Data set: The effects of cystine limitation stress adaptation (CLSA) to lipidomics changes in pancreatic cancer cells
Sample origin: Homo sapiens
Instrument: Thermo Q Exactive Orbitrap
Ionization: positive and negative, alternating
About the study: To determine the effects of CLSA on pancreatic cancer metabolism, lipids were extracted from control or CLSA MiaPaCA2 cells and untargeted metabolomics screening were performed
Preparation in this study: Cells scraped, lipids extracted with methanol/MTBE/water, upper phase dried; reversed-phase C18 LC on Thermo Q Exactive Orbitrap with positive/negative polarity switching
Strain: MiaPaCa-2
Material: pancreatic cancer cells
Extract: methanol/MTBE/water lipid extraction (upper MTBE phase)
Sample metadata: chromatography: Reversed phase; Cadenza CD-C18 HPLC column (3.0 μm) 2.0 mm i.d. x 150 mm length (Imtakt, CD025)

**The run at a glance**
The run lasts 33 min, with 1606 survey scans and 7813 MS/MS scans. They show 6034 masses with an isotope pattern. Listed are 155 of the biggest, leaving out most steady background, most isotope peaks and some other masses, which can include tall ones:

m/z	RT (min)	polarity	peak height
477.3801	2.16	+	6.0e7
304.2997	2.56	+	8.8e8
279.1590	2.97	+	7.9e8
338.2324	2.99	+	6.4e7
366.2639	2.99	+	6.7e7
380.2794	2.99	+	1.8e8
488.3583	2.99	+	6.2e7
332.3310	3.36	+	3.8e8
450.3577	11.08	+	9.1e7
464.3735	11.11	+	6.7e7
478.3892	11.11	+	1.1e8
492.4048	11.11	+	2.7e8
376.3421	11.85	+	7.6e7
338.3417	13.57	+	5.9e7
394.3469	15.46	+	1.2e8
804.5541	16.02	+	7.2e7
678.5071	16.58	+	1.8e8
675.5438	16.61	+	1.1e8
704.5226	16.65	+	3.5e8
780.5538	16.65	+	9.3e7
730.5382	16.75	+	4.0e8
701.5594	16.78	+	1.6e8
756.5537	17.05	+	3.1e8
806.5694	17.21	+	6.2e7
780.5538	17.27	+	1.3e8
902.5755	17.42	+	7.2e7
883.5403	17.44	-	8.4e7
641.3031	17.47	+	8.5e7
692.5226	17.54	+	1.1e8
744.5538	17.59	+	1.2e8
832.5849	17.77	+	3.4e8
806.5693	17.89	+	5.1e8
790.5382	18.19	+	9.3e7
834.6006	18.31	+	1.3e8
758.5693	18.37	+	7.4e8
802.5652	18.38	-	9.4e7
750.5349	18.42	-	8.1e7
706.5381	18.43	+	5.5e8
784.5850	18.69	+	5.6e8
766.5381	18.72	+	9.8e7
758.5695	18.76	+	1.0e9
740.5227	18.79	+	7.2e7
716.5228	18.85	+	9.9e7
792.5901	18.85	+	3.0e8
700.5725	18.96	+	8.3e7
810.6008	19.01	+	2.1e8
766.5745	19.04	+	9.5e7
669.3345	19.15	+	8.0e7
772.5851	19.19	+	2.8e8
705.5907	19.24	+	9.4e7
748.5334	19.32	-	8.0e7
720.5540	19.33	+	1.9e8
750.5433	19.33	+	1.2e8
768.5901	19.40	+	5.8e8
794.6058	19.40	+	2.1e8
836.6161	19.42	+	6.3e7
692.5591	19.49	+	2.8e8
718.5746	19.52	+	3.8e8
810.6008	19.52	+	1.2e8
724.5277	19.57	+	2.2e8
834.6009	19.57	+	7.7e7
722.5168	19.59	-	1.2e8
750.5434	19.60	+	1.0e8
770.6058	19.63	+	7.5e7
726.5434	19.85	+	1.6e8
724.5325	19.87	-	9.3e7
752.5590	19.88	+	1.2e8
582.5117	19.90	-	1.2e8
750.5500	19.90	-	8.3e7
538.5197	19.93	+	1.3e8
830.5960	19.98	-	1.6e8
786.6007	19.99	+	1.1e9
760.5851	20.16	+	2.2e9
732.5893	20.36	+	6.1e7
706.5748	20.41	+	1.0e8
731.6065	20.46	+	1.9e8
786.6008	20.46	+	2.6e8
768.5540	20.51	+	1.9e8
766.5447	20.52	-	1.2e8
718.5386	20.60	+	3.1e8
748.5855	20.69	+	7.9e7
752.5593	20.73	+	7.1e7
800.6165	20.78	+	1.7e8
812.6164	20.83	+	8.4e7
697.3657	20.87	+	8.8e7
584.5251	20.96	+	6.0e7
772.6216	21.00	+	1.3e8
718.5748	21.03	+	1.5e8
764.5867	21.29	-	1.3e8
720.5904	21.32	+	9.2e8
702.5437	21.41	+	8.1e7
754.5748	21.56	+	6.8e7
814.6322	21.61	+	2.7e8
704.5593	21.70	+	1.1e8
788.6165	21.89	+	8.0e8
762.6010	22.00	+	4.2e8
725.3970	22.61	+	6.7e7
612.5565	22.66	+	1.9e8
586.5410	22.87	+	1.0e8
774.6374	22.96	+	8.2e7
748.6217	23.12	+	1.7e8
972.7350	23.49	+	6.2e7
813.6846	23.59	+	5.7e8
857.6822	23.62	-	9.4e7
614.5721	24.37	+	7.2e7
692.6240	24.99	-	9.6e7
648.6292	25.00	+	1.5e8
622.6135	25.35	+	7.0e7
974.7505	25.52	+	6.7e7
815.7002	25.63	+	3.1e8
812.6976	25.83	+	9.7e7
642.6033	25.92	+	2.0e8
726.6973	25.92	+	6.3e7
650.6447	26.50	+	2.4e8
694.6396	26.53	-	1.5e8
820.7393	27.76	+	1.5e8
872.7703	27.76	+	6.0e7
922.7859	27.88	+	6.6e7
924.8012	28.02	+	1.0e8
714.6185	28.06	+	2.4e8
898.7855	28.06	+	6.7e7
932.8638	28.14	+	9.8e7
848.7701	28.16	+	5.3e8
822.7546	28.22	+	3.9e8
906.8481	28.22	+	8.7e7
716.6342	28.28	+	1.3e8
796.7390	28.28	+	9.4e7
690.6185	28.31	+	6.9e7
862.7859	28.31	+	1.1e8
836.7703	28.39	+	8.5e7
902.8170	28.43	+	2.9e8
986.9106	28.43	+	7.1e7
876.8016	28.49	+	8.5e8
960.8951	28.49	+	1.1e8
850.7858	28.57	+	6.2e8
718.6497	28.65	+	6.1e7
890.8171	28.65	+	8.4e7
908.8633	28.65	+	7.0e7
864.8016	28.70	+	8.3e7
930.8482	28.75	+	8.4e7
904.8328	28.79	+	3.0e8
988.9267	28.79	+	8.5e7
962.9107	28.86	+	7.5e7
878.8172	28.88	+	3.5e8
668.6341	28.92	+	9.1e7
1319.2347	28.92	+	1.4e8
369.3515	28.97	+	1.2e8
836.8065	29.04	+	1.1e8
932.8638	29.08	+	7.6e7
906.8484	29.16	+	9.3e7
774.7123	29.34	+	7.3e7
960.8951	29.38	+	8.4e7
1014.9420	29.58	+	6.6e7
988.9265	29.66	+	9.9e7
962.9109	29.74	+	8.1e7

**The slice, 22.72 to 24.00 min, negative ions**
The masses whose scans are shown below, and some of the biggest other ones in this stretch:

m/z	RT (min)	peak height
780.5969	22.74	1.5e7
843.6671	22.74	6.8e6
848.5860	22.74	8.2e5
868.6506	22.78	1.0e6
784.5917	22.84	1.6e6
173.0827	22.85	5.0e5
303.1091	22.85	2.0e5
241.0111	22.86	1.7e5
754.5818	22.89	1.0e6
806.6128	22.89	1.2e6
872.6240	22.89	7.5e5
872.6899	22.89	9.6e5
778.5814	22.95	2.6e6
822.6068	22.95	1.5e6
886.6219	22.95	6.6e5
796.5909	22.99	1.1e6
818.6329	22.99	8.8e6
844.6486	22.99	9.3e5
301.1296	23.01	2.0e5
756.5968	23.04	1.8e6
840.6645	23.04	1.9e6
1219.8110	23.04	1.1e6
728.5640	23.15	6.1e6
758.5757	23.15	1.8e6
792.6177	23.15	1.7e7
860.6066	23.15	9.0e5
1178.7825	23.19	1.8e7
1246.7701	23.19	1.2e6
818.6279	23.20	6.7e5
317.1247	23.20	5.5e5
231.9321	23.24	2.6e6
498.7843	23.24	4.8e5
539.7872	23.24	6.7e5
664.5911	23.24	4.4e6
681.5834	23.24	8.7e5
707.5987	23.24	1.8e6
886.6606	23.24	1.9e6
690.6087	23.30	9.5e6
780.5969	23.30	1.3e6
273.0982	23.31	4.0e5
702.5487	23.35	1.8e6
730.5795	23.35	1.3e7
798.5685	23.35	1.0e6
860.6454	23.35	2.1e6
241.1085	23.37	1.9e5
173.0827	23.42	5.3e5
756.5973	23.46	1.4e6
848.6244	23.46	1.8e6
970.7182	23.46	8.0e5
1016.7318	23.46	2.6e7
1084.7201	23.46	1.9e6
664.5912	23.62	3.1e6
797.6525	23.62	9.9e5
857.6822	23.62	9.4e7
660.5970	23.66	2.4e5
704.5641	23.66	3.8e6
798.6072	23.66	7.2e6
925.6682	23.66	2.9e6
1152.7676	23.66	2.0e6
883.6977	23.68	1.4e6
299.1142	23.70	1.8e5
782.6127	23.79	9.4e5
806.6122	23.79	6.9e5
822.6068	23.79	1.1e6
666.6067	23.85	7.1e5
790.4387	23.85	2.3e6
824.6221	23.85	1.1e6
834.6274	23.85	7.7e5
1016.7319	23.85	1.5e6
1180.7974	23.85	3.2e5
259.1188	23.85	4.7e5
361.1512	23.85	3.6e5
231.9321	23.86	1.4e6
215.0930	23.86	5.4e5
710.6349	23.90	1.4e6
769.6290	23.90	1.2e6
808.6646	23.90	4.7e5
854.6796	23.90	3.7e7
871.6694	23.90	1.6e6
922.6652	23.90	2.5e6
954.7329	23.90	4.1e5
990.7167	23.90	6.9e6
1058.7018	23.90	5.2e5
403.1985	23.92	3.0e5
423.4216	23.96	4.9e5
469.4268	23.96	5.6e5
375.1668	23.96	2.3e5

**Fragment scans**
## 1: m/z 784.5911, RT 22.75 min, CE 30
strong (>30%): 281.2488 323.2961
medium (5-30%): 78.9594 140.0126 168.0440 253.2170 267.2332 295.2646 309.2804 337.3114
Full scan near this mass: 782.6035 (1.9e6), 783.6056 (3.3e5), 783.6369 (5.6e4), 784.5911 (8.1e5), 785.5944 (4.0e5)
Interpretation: Tentative composition C44H83NO8P-.
Peak formulas, by exact mass: 337.3114: C22H41O2- | 323.2961: C21H39O2- | 309.2804: C20H37O2- | 295.2646: C19H35O2- | 281.2488: C18H33O2- | 267.2332: C17H31O2- | 253.2170: C16H29O2- | 168.0440: C4H11NO4P- | 140.0126: C2H7NO4P- | 78.9594: O3P-

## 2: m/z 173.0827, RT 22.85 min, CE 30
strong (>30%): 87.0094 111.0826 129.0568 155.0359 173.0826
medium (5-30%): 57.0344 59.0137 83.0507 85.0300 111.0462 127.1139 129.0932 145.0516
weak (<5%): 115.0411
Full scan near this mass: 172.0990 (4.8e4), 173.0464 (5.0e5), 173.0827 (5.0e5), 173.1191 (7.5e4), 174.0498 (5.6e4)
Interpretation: Ion C8H13O4-, likely [M-H]- of C8H14O4; structure open.
Peak formulas, by exact mass: 173.0826: C8H13O4- precursor | 145.0516: C6H9O4- (C2H4 lost) | 129.0932: C7H13O2- (CO2 lost) | 129.0568: C6H9O3- (C2H4O lost) | 115.0411: C5H7O3- (C3H6O lost) | 111.0826: C7H11O- (CH2O3 lost) | 111.0462: C6H7O2- (C2H6O2 lost) | 87.0094: C3H3O3- (C5H10O lost) | 85.0300: C4H5O2- (C4H8O2 lost) | 83.0507: C5H7O- (C3H6O3 lost) | 59.0137: C2H3O2- (C6H10O2 lost) | 57.0344: C3H5O- (C5H8O3 lost)

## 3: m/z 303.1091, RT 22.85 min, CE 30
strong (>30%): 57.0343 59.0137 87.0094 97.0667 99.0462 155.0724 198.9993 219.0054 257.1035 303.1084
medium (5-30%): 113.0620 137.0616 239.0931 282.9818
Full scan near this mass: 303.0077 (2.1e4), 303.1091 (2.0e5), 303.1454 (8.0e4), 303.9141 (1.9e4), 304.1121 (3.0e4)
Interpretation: The ion is C13H19O8-.
Peak formulas, by exact mass: 303.1084: C13H19O8- precursor | 257.1035: C12H17O6- (CH2O2 lost) | 239.0931: C12H15O5- (CH2O2 + H2O lost) | 155.0724: C8H11O3- (C5H8O5 lost) | 137.0616: C8H9O2- (C5H10O6 lost) | 99.0462: C5H7O2- | 97.0667: C6H9O- | 87.0094: C3H3O3- | 59.0137: C2H3O2- | 57.0343: C3H5O-

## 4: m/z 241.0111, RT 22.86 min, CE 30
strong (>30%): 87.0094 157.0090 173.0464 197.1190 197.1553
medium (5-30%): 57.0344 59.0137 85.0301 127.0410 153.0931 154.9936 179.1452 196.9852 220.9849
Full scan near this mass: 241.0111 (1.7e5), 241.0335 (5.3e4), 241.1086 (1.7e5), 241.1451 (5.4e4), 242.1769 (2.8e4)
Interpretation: Low-mass fragments fit 87.0094 C3H3O3-, 85.0301 C4H5O2-, 59.0137 C2H3O2-, 57.0344 C3H5O-. The spectrum may be mixed.

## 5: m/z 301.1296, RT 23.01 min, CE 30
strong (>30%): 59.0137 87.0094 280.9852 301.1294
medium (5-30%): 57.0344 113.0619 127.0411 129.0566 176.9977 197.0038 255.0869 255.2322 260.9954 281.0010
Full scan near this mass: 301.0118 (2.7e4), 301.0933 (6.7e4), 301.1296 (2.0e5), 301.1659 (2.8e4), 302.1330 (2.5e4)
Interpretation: Tentative composition C14H21O7-.
Peak formulas, by exact mass: 301.1294: C14H21O7- precursor | 255.0869: C12H15O6- (C2H6O lost) | 129.0566: C6H9O3- (C8H12O4 lost) | 127.0411: C6H7O3- (C8H14O4 lost) | 113.0619: C6H9O2- (C8H12O5 lost) | 87.0094: C3H3O3- | 59.0137: C2H3O2- | 57.0344: C3H5O-

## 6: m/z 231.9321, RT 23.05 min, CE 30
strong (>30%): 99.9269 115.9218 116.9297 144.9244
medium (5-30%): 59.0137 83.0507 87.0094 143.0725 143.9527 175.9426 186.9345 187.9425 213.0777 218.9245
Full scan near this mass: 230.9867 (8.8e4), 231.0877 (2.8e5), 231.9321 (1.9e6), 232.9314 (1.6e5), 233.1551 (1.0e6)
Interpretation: Reads as inorganic or metal-containing ion.

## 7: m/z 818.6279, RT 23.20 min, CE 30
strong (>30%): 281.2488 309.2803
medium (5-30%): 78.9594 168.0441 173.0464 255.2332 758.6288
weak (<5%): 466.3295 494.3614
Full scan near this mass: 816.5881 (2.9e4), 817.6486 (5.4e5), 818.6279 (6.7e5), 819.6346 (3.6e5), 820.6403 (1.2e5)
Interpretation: Ion C45H89NO9P-, likely [M+HCOO]- of C44H88NO7P; structure open.
Peak formulas, by exact mass: 494.3614: C25H53NO6P- | 466.3295: C23H49NO6P- | 309.2803: C20H37O2- | 281.2488: C18H33O2- | 255.2332: C16H31O2- | 173.0464: C7H9O5- | 168.0441: C4H11NO4P- | 78.9594: O3P-

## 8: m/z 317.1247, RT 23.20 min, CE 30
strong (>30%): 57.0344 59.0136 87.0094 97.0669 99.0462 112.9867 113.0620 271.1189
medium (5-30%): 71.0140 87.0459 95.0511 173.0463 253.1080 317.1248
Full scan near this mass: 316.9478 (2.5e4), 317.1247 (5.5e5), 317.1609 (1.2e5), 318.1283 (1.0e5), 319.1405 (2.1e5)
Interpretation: The ion is C14H21O8-.
Peak formulas, by exact mass: 317.1248: C14H21O8- precursor | 271.1189: C13H19O6- (CH2O2 lost) | 253.1080: C13H17O5- (CH2O2 + H2O lost) | 173.0463: C7H9O5- (C7H12O3 lost) | 99.0462: C5H7O2- | 97.0669: C6H9O- | 95.0511: C6H7O- | 87.0459: C4H7O2- | 87.0094: C3H3O3- | 71.0140: C3H3O2- | 59.0136: C2H3O2- | 57.0344: C3H5O-

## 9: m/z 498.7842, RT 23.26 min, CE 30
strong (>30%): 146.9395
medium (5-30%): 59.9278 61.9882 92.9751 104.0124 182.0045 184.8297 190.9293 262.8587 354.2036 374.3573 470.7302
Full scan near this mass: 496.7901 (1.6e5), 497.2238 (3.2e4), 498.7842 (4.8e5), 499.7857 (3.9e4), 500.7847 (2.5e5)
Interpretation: Reads as inorganic or metal-containing ion.

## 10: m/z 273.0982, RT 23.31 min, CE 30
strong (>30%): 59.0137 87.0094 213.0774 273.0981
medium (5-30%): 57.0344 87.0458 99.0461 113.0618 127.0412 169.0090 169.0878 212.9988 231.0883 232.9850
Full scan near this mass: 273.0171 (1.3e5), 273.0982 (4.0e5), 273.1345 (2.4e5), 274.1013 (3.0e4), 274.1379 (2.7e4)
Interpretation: The ion is C12H17O7-.
Peak formulas, by exact mass: 273.0981: C12H17O7- precursor | 231.0883: C10H15O6- (C2H2O lost) | 213.0774: C10H13O5- (C2H4O2 lost) | 169.0878: C9H13O3- (C3H4O4 lost) | 127.0412: C6H7O3- (C6H10O4 lost) | 113.0618: C6H9O2- (C6H8O5 lost) | 99.0461: C5H7O2- (C7H10O5 lost) | 87.0458: C4H7O2- (C8H10O5 lost) | 87.0094: C3H3O3- (C9H14O4 lost) | 59.0137: C2H3O2- | 57.0344: C3H5O-

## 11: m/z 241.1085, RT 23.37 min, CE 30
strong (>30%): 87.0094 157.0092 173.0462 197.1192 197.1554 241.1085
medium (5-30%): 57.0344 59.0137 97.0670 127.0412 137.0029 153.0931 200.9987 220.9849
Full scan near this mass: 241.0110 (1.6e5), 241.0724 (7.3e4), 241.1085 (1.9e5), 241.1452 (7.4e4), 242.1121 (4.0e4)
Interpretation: Tentative composition C12H17O5-. This ion alone may not settle the call. The spectrum may be mixed.
Peak formulas, by exact mass: 241.1085: C12H17O5- precursor | 197.1192: C11H17O3- (CO2 lost) | 173.0462: C7H9O5- (C5H8 lost) | 153.0931: C9H13O2- (C3H4O3 lost) | 97.0670: C6H9O- (C6H8O4 lost) | 87.0094: C3H3O3- (C9H14O2 lost) | 59.0137: C2H3O2- (C10H14O3 lost) | 57.0344: C3H5O- (C9H12O4 lost)

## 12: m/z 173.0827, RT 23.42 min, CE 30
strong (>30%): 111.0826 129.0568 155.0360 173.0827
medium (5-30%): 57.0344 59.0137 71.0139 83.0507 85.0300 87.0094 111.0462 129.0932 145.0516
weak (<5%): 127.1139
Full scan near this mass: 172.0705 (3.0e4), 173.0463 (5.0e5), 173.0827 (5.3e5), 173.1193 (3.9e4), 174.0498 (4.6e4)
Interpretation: Ion C8H13O4-, likely [M-H]- of C8H14O4; structure open.
Peak formulas, by exact mass: 173.0827: C8H13O4- precursor | 145.0516: C6H9O4- (C2H4 lost) | 129.0932: C7H13O2- (CO2 lost) | 129.0568: C6H9O3- (C2H4O lost) | 111.0826: C7H11O- (CH2O3 lost) | 111.0462: C6H7O2- (C2H6O2 lost) | 87.0094: C3H3O3- (C5H10O lost) | 85.0300: C4H5O2- (C4H8O2 lost) | 83.0507: C5H7O- (C3H6O3 lost) | 71.0139: C3H3O2- (C5H10O2 lost) | 59.0137: C2H3O2- (C6H10O2 lost) | 57.0344: C3H5O- (C5H8O3 lost)

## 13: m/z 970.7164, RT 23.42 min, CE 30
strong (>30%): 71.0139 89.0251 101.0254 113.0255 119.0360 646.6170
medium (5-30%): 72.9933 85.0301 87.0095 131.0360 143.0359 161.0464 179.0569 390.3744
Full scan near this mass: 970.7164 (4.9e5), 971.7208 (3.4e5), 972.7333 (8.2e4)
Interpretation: Ion C54H100NO13-, likely [M-H]- of C54H101NO13; structure open. Class: Sphingolipids.
Peak formulas, by exact mass: 646.6170: C42H80NO3- | 390.3744: C26H48NO- | 179.0569: C6H11O6- | 161.0464: C6H9O5- | 143.0359: C6H7O4- | 131.0360: C5H7O4- | 119.0360: C4H7O4- | 101.0254: C4H5O3- | 89.0251: C3H5O3- | 87.0095: C3H3O3- | 85.0301: C4H5O2- | 72.9933: C2HO3- | 71.0139: C3H3O2-

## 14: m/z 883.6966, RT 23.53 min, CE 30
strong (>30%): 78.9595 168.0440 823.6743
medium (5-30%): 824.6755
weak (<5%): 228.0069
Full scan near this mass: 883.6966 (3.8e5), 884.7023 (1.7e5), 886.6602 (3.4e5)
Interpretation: Lipid SM 44:3;O2 (C49H95N2O6P, [M+HCOO]-); chains and positions are not fixed.
Peak formulas, by exact mass: 228.0069: C8H7NO5P- | 168.0440: C4H11NO4P- | 78.9595: O3P-

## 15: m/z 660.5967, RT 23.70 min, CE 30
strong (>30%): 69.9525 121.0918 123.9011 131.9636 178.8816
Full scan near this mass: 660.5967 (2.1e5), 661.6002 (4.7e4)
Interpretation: Reads as inorganic or metal-containing ion.

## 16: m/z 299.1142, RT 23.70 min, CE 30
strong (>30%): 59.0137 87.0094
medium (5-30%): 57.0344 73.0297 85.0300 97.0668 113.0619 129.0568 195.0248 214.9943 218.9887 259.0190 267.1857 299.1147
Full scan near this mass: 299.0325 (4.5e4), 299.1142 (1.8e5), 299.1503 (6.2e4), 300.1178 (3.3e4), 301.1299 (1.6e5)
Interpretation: The ion is C14H19O7-.
Peak formulas, by exact mass: 299.1147: C14H19O7- precursor | 129.0568: C6H9O3- (C8H10O4 lost) | 113.0619: C6H9O2- (C8H10O5 lost) | 97.0668: C6H9O- | 87.0094: C3H3O3- | 85.0300: C4H5O2- | 73.0297: C3H5O2- | 59.0137: C2H3O2- | 57.0344: C3H5O-

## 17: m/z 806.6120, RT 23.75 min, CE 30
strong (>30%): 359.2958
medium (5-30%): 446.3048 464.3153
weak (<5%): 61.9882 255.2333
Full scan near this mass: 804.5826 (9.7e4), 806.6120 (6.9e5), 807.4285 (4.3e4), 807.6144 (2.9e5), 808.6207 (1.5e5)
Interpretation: Ion C47H85NO7P-, likely [M-H]- of C47H86NO7P; structure open. Class: Glycerophospholipids.
Peak formulas, by exact mass: 464.3153: C23H47NO6P- | 446.3048: C23H45NO5P- | 359.2958: C24H39O2- | 255.2333: C16H31O2-

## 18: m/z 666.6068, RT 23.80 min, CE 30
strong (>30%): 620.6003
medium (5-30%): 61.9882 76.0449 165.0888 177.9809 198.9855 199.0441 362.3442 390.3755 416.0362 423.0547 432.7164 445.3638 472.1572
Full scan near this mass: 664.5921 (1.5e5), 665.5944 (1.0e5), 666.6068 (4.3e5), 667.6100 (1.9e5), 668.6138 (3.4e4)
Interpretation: Candidate ion formulas, none certain: C41H80NO5-, score 0.61. Under C41H80NO5-: assigned product ions: 620.6003 C40H78NO3-, 390.3755 C26H48NO-, 362.3442 C24H44NO-. Precursor loses CH2O2 to 620.6003.

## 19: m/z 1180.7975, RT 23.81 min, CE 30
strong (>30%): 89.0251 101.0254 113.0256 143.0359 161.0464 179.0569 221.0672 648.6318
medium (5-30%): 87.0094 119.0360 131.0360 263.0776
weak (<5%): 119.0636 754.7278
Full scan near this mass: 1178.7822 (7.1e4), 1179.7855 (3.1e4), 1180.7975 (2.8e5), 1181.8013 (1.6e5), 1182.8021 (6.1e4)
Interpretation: Ion C61H114NO20-, likely [M+HCOO]- of C60H113NO18; structure open.
Peak formulas, by exact mass: 754.7278: C47H96NO5- | 263.0776: C10H15O8- | 221.0672: C8H13O7- | 179.0569: C6H11O6- | 161.0464: C6H9O5- | 143.0359: C6H7O4- | 131.0360: C5H7O4- | 119.0360: C4H7O4- | 101.0254: C4H5O3- | 89.0251: C3H5O3- | 87.0094: C3H3O3-
Structure candidates for C60H113NO18 [M+HCOO]-, most likely first: CCCCCCCCCCCCCC=CC(O)C(COC1OC(CO)C(OC2OC(CO)C(OC3OC(CO)C(O)C(O)C3O)C(O)C2O)C(O)C1O)NC(=O)CCCCCCCCCCCCCCCCCCCCCCC: 0.07 | CCCCCCCCCCCCCC=CC(O)C(COC1OC(CO)C(O)C(OC2OC(CO)C(O)C(O)C2O)C1OC1OC(CO)C(O)C(O)C1O)NC(=O)CCCCCCCCCCCCCCCCCCCCCCC: 0.06 | CCCCCCCCCCCCCC=CC(O)C(COC1OC(COC2OC(CO)C(OC3OC(CO)C(O)C(O)C3O)C(O)C2O)C(O)C(O)C1O)NC(=O)CCCCCCCCCCCCCCCCCCCCCCC: 0.05 | none of these: 0.82

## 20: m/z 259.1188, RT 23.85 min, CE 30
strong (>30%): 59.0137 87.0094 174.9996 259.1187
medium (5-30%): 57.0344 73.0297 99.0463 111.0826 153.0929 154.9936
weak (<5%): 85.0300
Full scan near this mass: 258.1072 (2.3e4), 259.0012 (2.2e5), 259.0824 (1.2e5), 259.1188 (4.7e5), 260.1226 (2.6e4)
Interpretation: Tentative composition C12H19O6-.
Peak formulas, by exact mass: 259.1187: C12H19O6- precursor | 153.0929: C9H13O2- (C3H6O4 lost) | 111.0826: C7H11O- (C5H8O5 lost) | 87.0094: C3H3O3- (C9H16O3 lost) | 85.0300: C4H5O2- (C8H14O4 lost) | 73.0297: C3H5O2- (C9H14O4 lost) | 59.0137: C2H3O2- | 57.0344: C3H5O-

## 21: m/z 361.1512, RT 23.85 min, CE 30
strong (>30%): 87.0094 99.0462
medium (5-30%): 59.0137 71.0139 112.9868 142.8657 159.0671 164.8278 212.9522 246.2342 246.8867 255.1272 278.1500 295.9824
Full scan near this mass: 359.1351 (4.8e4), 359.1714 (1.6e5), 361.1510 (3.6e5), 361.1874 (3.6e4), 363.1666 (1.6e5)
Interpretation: Tentative composition C16H25O9-. This scan alone may not settle the call.
Peak formulas, by exact mass: 159.0671: C7H11O4- | 99.0462: C5H7O2- | 87.0094: C3H3O3- | 71.0139: C3H3O2- | 59.0137: C2H3O2-

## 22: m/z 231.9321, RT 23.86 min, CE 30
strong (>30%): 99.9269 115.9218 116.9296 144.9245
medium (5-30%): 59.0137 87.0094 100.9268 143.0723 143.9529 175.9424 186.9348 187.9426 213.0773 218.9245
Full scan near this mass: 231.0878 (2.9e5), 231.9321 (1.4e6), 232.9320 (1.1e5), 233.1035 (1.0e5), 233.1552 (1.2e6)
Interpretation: Reads as inorganic or metal-containing ion.

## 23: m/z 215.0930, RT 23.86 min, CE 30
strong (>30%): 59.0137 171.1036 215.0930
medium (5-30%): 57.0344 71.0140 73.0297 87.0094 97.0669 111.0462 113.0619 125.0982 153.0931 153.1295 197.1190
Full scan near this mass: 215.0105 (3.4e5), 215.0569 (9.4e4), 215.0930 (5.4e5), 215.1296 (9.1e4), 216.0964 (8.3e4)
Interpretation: Tentative composition C10H15O5-.
Peak formulas, by exact mass: 215.0930: C10H15O5- precursor | 171.1036: C9H15O3- (CO2 lost) | 153.0931: C9H13O2- (CH2O3 lost) | 125.0982: C8H13O- (C2H2O4 lost) | 113.0619: C6H9O2- (C4H6O3 lost) | 111.0462: C6H7O2- (C4H8O3 lost) | 97.0669: C6H9O- (C4H6O4 lost) | 87.0094: C3H3O3- (C7H12O2 lost) | 73.0297: C3H5O2- (C7H10O3 lost) | 71.0140: C3H3O2- (C7H12O3 lost) | 59.0137: C2H3O2- (C8H12O3 lost) | 57.0344: C3H5O- (C7H10O4 lost)

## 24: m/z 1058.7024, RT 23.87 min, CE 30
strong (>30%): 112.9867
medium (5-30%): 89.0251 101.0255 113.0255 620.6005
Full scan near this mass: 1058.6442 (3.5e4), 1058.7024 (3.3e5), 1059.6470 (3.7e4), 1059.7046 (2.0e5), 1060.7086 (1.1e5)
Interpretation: Tentative composition C54H99F3NO15-. This ion alone may not settle the call.

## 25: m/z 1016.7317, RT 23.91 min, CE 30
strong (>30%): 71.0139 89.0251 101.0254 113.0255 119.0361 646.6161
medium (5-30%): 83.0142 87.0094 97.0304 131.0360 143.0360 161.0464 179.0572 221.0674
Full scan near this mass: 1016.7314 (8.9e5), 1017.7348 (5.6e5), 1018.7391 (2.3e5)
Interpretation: Low-mass fragments fit 89.0251 C3H5O3-, 87.0094 C3H3O3-, 83.0142 C4H3O2-, 71.0139 C3H3O2-. Commonly read as 89.0251 (lactate), though other structures fit.

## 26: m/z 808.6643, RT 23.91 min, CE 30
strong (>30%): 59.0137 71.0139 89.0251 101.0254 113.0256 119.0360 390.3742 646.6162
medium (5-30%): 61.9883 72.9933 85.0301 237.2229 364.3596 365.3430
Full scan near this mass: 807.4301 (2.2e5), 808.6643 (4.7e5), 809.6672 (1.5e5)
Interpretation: The ion is C48H90NO8-.
Peak formulas, by exact mass: 646.6162: C42H80NO3- (C6H10O5 lost) | 390.3742: C26H48NO- | 365.3430: C24H45O2- | 364.3596: C24H46NO- | 237.2229: C16H29O- | 119.0360: C4H7O4- | 101.0254: C4H5O3- | 89.0251: C3H5O3- | 85.0301: C4H5O2- | 72.9933: C2HO3- | 71.0139: C3H3O2- | 59.0137: C2H3O2-

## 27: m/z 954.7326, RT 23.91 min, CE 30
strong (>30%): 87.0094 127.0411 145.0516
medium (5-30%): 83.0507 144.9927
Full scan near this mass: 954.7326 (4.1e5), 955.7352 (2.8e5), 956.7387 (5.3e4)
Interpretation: Low-mass fragments fit 87.0094 C3H3O3-, 83.0507 C5H7O-.

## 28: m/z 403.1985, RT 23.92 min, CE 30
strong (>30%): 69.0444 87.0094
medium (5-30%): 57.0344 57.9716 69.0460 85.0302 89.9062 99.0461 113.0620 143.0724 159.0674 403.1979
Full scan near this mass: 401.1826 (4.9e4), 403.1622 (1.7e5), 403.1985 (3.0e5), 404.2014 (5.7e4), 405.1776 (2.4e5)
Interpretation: Low-mass fragments fit 87.0094 C3H3O3-, 85.0302 C4H5O2-, 69.0460 C3H5N2-, 57.0344 C3H5O-.

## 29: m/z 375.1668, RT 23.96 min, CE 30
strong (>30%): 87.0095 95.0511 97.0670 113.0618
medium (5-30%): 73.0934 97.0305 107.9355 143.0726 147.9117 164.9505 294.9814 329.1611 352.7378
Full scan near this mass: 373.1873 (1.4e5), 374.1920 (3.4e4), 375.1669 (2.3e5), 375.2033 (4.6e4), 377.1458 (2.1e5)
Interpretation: Tentative composition C17H27O9-.

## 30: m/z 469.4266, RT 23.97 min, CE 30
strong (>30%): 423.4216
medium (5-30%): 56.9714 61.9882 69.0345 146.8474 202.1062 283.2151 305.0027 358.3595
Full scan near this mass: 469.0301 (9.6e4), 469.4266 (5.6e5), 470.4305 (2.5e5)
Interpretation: The ion is C29H57O4-. Class: Fatty Acyls.
Peak formulas, by exact mass: 423.4216: C28H55O2- (CH2O2 lost) | 69.0345: C4H5O-

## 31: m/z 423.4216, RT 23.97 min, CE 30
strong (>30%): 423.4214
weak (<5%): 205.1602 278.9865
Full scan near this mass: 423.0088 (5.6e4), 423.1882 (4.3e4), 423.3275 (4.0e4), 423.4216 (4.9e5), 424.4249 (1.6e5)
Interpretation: Appears at about the same time as scan 30, which has this ion among its fragments, so it may be a piece broken off in the ion source. Going by this scan only: The ion is C28H55O2-. This ion alone may not settle the call.

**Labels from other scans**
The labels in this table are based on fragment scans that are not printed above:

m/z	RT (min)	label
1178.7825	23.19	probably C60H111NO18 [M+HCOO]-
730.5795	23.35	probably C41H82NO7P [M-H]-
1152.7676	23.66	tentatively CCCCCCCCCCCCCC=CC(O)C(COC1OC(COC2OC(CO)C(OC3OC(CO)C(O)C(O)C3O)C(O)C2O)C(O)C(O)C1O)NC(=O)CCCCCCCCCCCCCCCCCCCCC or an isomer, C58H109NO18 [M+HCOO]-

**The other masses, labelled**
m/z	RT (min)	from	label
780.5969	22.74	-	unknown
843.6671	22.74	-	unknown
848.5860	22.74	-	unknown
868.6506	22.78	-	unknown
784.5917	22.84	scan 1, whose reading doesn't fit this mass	unknown
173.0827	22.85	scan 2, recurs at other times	probably C8H14O4 [M-H]- (perhaps background, or a peak's tail)
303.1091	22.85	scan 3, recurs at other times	C13H19O8- (perhaps background, or a peak's tail)
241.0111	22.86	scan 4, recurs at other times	unknown (perhaps background, or a peak's tail)
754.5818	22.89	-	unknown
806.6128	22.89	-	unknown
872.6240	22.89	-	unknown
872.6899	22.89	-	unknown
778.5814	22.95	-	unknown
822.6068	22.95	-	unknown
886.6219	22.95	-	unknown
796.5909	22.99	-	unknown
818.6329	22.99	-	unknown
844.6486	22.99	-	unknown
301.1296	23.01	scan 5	tentatively C14H21O7-
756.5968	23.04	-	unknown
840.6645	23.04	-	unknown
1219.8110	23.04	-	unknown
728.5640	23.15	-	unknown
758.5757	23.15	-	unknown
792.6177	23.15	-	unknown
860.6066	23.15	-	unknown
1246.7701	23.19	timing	probably [M+HCOO+HCOONa]- of the molecule that gives 1178.7825 (C60H111NO18)
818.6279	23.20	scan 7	probably C44H88NO7P [M+HCOO]-
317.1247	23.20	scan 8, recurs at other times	C14H21O8- (perhaps background, or a peak's tail)
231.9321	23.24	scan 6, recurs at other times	probably an inorganic or metal-containing ion (perhaps background, or a peak's tail)
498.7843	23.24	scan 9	probably an inorganic or metal-containing ion
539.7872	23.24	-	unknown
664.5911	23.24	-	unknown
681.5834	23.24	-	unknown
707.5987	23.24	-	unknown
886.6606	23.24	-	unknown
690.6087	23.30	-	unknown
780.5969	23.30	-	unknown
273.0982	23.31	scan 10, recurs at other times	C12H17O7- (perhaps background, or a peak's tail)
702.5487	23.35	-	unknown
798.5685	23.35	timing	probably [M-H+HCOONa]- of the molecule that gives 730.5795 (C41H82NO7P)
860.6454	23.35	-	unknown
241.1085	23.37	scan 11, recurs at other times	tentatively C12H17O5- (the spectrum may be mixed) (perhaps background, or a peak's tail)
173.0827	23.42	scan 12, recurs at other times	probably C8H14O4 [M-H]- (perhaps background, or a peak's tail)
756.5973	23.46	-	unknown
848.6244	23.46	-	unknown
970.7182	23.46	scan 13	probably C54H101NO13 [M-H]-
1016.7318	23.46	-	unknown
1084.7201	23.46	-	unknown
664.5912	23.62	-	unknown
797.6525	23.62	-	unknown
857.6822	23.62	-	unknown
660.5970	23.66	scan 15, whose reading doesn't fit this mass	unknown
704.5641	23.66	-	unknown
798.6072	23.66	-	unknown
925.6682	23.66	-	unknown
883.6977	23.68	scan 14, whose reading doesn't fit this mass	unknown
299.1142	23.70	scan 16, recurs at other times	C14H19O7- (perhaps background, or a peak's tail)
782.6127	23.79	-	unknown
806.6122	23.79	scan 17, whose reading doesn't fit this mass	unknown
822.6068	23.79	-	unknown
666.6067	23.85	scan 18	unknown
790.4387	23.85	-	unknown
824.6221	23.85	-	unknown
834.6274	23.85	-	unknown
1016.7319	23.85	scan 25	unknown
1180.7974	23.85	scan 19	probably C60H113NO18 [M+HCOO]-
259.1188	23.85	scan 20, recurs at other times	tentatively C12H19O6- (perhaps background, or a peak's tail)
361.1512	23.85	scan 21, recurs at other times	tentatively C16H25O9- (perhaps background, or a peak's tail)
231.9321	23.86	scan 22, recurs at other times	probably an inorganic or metal-containing ion (perhaps background, or a peak's tail)
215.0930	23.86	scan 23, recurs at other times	tentatively C10H15O5- (perhaps background, or a peak's tail)
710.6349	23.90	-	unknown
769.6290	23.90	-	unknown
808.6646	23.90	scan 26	C48H90NO8-
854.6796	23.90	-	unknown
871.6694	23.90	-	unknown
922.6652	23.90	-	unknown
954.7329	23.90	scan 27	unknown
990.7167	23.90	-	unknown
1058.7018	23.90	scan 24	tentatively C54H99F3NO15-
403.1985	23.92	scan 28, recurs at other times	unknown (perhaps background, or a peak's tail)
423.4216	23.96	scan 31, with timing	C28H55O2-, probably an in-source fragment of the molecule that gives 469.4268 (C29H57O4-)
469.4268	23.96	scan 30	C29H57O4-
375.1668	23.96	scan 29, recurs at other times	tentatively C17H27O9- (perhaps background, or a peak's tail)

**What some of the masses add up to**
- At 23.19 min, 2 masses probably come from one molecule, C60H111NO18: 1178.7825 [M+HCOO]- and 1246.7701 [M+HCOO+HCOONa]-.
- At 23.35 min, 2 masses probably come from one molecule, C41H82NO7P: 730.5795 [M-H]- and 798.5685 [M-H+HCOONa]-.